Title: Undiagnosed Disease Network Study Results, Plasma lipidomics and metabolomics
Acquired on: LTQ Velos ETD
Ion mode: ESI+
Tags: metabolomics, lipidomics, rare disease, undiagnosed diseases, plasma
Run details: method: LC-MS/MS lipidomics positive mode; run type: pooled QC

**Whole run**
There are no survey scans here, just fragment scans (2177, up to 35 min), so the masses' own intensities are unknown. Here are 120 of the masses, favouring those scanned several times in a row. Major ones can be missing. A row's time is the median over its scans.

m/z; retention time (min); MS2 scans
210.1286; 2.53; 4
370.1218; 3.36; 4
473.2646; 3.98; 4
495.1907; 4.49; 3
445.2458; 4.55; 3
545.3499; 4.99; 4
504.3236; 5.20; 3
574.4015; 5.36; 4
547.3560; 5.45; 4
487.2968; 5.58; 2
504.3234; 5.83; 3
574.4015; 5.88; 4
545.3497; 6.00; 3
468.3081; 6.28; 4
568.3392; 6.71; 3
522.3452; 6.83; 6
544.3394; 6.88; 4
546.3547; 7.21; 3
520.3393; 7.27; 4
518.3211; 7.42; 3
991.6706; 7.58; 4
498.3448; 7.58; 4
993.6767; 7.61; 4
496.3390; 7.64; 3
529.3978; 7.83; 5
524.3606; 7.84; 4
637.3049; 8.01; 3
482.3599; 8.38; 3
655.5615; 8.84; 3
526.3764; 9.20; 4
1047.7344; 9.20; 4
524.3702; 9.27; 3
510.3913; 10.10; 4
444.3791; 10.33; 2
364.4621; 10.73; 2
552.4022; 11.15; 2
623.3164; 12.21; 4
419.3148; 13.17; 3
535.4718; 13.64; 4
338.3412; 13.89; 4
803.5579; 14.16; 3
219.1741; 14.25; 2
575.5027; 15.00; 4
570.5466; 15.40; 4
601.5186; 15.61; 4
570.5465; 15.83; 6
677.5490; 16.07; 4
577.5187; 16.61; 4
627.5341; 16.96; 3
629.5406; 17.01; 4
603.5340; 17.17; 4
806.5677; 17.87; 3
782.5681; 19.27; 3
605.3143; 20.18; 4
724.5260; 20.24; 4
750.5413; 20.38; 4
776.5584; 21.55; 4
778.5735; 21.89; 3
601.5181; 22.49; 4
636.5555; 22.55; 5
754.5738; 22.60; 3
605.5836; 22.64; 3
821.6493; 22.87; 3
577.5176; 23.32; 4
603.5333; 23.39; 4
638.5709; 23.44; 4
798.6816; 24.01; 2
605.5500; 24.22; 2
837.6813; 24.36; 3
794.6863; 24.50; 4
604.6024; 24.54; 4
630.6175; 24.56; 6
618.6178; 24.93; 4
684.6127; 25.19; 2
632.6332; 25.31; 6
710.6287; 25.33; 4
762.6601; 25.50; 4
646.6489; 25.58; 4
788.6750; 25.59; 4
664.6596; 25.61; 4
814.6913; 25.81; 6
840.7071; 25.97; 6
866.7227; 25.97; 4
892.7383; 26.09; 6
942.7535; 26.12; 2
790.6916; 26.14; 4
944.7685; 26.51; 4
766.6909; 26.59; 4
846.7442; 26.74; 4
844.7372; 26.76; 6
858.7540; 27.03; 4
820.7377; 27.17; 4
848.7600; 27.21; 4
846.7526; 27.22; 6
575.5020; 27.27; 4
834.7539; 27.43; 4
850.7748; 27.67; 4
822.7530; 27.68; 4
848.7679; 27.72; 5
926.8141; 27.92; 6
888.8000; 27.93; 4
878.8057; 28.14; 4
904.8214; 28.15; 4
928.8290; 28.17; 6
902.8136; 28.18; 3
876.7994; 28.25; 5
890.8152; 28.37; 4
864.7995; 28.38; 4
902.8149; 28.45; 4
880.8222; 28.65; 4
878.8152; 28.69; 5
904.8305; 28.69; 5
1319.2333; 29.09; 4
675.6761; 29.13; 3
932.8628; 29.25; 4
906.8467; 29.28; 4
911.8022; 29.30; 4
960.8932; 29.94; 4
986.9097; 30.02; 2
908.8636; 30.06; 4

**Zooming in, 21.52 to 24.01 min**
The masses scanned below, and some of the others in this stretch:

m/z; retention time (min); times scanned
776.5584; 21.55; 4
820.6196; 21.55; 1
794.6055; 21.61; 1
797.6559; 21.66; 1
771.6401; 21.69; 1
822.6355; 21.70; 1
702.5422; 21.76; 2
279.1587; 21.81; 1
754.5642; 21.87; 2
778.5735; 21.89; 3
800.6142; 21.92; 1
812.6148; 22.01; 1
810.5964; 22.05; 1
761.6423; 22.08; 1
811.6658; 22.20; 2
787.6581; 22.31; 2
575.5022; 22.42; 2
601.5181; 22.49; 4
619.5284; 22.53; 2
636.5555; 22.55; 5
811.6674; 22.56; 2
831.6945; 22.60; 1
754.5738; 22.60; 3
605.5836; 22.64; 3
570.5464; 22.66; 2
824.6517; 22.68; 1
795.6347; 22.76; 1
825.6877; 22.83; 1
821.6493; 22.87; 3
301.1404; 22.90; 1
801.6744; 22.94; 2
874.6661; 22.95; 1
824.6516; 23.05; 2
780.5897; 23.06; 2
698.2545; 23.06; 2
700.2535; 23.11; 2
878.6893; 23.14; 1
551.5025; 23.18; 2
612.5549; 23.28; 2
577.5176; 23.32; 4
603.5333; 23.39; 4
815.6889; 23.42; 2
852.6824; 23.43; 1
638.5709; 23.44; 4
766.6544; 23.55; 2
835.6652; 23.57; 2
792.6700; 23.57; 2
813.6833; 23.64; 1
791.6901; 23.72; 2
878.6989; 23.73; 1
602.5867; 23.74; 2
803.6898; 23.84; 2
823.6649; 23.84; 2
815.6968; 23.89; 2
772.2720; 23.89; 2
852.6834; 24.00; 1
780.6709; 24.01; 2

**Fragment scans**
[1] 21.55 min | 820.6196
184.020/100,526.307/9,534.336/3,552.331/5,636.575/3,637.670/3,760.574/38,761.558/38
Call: Tentative composition C48H87NO7P+. A better scan would help confirm this. Much of the strong signal is not assigned to this ion.

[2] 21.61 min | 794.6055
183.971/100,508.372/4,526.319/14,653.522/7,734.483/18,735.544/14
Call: Tentative composition C46H85NO7P+. A better scan would help confirm this. Much of the strong signal is not assigned to this ion.

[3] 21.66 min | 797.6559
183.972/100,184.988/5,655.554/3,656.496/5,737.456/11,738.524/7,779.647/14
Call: Tentative composition C46H90N2O6P+. A better scan would help confirm this. Much of the strong signal is not assigned to this ion.

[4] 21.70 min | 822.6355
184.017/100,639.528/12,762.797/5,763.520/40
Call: Tentative composition C48H89NO7P+. A better scan would help confirm this.

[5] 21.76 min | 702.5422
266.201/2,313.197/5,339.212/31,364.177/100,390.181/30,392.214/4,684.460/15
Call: Ion formula C39H77NO7P+; adduct and structure open. A better scan would help confirm this.

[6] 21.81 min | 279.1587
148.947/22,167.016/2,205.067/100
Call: Tentative composition C16H23O4+. Much of the strong signal is not assigned to this ion.

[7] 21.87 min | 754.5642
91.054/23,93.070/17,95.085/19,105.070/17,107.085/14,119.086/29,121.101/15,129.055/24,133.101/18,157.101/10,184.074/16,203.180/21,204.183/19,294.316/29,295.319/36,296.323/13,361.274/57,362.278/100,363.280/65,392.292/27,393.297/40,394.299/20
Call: Low-mass fragments fit 157.101 C12H13+, 133.101 C10H13+, 129.055 C6H9O3+, 121.101 C9H13+, 119.086 C9H11+, 107.085 C8H11+, 105.070 C8H9+, 95.085 C7H11+, 93.070 C7H9+, 91.054 C7H7+. Commonly read as 91.054 (benzyl or tropylium), though other structures fit.

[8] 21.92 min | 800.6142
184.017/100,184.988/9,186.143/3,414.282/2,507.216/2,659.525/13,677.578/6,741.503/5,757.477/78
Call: Tentative composition C45H87NO8P+. A better scan would help confirm this.

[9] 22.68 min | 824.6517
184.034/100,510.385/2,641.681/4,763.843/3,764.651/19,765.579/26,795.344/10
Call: Ion formula C48H91NO7P+; adduct and structure open. A better scan would help confirm this. Much of the strong signal is not assigned to this ion.

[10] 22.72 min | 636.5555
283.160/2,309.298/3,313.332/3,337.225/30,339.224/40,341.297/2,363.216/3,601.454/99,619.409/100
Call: Tentative composition C39H74NO5+. A better scan would help confirm this. Much of the strong signal is not assigned to this ion.

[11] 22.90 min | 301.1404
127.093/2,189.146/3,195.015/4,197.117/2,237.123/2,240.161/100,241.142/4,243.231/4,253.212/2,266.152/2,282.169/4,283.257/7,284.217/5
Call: Tentative composition C16H22NaO4+. A better scan would help confirm this. Much of the strong signal is not assigned to this ion.

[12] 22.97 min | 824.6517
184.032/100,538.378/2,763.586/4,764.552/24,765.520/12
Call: Tentative composition C48H91NO7P+. A better scan would help confirm this.

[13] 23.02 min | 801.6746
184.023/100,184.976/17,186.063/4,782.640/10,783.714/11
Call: Tentative composition C46H92N2O6P+. What was isolated is the M+2 isotope of that ion.

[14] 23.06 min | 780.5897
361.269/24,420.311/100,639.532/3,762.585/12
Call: Tentative composition C45H83NO7P+. Estimated probability 0.68.
Annotated peaks: 420.311 C25H42NO4+

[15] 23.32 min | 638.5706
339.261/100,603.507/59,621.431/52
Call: Tentative composition C39H76NO5+. Much of the strong signal is not assigned to this ion.

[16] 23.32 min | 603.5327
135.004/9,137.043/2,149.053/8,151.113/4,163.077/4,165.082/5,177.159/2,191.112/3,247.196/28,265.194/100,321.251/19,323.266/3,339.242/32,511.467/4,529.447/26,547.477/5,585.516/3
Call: Ion formula C39H71O4+; adduct and structure open. A better scan would help confirm this.

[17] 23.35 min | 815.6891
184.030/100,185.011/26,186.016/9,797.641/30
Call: A weak lead: SM 42:2;O2, C47H93N2O6P, [M+H]+. What was isolated is the M+2 isotope of that ion. Estimated probability 0.55.

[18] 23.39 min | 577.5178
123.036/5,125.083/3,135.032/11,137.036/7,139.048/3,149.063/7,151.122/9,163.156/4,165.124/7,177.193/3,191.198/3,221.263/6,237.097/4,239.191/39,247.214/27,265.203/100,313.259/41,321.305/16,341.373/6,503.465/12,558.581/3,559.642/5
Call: Ion formula C37H69O4+; adduct and structure open. A better scan would help confirm this. Much of the strong signal is not assigned to this ion.

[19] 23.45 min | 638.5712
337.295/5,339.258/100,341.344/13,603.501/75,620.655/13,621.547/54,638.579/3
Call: Ion formula C39H76NO5+; adduct and structure open. A better scan would help confirm this.

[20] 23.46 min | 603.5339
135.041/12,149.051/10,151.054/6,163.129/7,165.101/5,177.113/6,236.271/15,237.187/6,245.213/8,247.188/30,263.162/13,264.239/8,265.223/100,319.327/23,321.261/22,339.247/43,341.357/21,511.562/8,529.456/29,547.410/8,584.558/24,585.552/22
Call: Ion formula C39H71O4+; adduct and structure open. A better scan would help confirm this. Much of the strong signal is not assigned to this ion.

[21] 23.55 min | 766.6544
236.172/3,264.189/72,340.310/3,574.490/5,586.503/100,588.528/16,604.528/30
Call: Likely formula C46H89NO8 ([M+H-H2O]+, ion C46H88NO7+). A better scan would help confirm this. Estimated probability 0.92.
Annotated peaks: 586.503 C34H68NO6+ loss of C12H20O

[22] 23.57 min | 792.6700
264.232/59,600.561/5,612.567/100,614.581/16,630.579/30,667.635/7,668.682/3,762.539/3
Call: A weak lead: HexCer 42:2;O2, C48H91NO8, [M+H-H2O]+. A better scan would help confirm this. Estimated probability 0.69.
Annotated peaks: 264.232 C17H30NO+ | 614.581 C45H74+•

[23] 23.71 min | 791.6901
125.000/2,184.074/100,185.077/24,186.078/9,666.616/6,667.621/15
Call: A weak lead: SM 40:0;O2, C45H93N2O6P, [M+H]+. What was isolated is the M+2 isotope of that ion. Estimated probability 0.63.

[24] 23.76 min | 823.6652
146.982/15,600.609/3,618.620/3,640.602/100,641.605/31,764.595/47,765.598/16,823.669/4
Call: Likely formula C46H93N2O6P ([M+Na]+, ion C46H93N2NaO6P+). Estimated probability 0.90. Class: Sphingolipids.
Annotated peaks: 146.982 C2H5NaO4P+ | 764.595 C43H84NNaO6P+ loss of C3H9N | 823.669 C46H93N2NaO6P+ (precursor)

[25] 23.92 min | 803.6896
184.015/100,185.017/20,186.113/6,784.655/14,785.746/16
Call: Tentative composition C46H94N2O6P+. What was isolated is the M+2 isotope of that ion.

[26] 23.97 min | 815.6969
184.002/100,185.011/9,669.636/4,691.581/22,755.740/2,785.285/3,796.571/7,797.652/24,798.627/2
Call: Tentative composition C47H96N2O6P+. A better scan would help confirm this.

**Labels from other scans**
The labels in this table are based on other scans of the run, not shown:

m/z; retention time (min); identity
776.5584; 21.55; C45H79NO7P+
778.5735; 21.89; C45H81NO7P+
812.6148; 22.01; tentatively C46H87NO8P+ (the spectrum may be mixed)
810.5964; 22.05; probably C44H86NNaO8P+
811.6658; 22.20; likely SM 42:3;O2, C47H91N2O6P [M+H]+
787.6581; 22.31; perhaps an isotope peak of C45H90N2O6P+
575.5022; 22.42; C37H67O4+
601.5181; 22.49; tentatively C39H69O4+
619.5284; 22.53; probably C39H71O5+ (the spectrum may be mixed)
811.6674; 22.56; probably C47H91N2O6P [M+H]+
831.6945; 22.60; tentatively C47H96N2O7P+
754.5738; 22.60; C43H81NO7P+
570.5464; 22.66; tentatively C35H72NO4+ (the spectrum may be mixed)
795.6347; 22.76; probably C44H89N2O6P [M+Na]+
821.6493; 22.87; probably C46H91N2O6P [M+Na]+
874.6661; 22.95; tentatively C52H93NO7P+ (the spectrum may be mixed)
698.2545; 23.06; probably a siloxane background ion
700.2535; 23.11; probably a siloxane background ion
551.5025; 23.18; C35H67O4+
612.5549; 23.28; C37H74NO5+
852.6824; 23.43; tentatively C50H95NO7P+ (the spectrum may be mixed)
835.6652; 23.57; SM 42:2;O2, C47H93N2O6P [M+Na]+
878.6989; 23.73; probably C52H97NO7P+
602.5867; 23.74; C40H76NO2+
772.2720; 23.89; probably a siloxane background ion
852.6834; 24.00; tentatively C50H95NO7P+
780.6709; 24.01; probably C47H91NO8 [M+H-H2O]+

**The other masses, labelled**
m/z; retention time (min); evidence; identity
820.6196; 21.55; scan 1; tentatively C48H87NO7P+ (the spectrum may be mixed)
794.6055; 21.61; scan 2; tentatively C46H85NO7P+ (the spectrum may be mixed)
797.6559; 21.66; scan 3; tentatively C46H90N2O6P+ (the spectrum may be mixed)
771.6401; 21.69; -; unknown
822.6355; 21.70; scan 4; tentatively C48H89NO7P+
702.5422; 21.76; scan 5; probably C39H77NO7P+
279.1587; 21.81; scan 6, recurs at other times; tentatively C16H23O4+ (the spectrum may be mixed) (perhaps background, or a peak's tail)
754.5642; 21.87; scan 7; unknown
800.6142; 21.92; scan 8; tentatively C45H87NO8P+
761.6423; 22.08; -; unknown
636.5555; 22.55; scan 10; tentatively C39H74NO5+ (the spectrum may be mixed)
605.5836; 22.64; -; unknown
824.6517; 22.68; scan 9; probably C48H91NO7P+ (the spectrum may be mixed)
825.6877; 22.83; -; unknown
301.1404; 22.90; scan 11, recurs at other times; tentatively C16H22NaO4+ (the spectrum may be mixed) (perhaps background, or a peak's tail)
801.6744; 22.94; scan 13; perhaps an isotope peak of C46H92N2O6P+
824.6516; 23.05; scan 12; tentatively C48H91NO7P+
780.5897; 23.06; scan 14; tentatively C45H83NO7P+
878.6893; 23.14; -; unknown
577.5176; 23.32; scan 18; probably C37H69O4+ (the spectrum may be mixed)
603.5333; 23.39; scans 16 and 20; probably C39H71O4+
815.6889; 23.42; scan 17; perhaps an isotope peak of C47H94N2O6P+
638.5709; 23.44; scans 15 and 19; tentatively C39H76NO5+ (the spectrum may be mixed)
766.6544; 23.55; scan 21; probably C46H89NO8 [M+H-H2O]+
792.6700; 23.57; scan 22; tentatively HexCer 42:2;O2, C48H91NO8 [M+H-H2O]+
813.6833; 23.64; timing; probably [M+H]+ of the molecule that gives 835.6652 (SM 42:2;O2)
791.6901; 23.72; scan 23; perhaps an isotope peak of C45H94N2O6P+
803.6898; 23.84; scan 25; perhaps an isotope peak of C46H94N2O6P+
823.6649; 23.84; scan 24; probably C46H93N2O6P [M+Na]+
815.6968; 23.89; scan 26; tentatively C47H96N2O6P+

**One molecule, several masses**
- At 23.57 min, 2 masses probably come from one molecule, SM 42:2;O2 (C47H93N2O6P): 835.6652 [M+Na]+ and 813.6833 [M+H]+.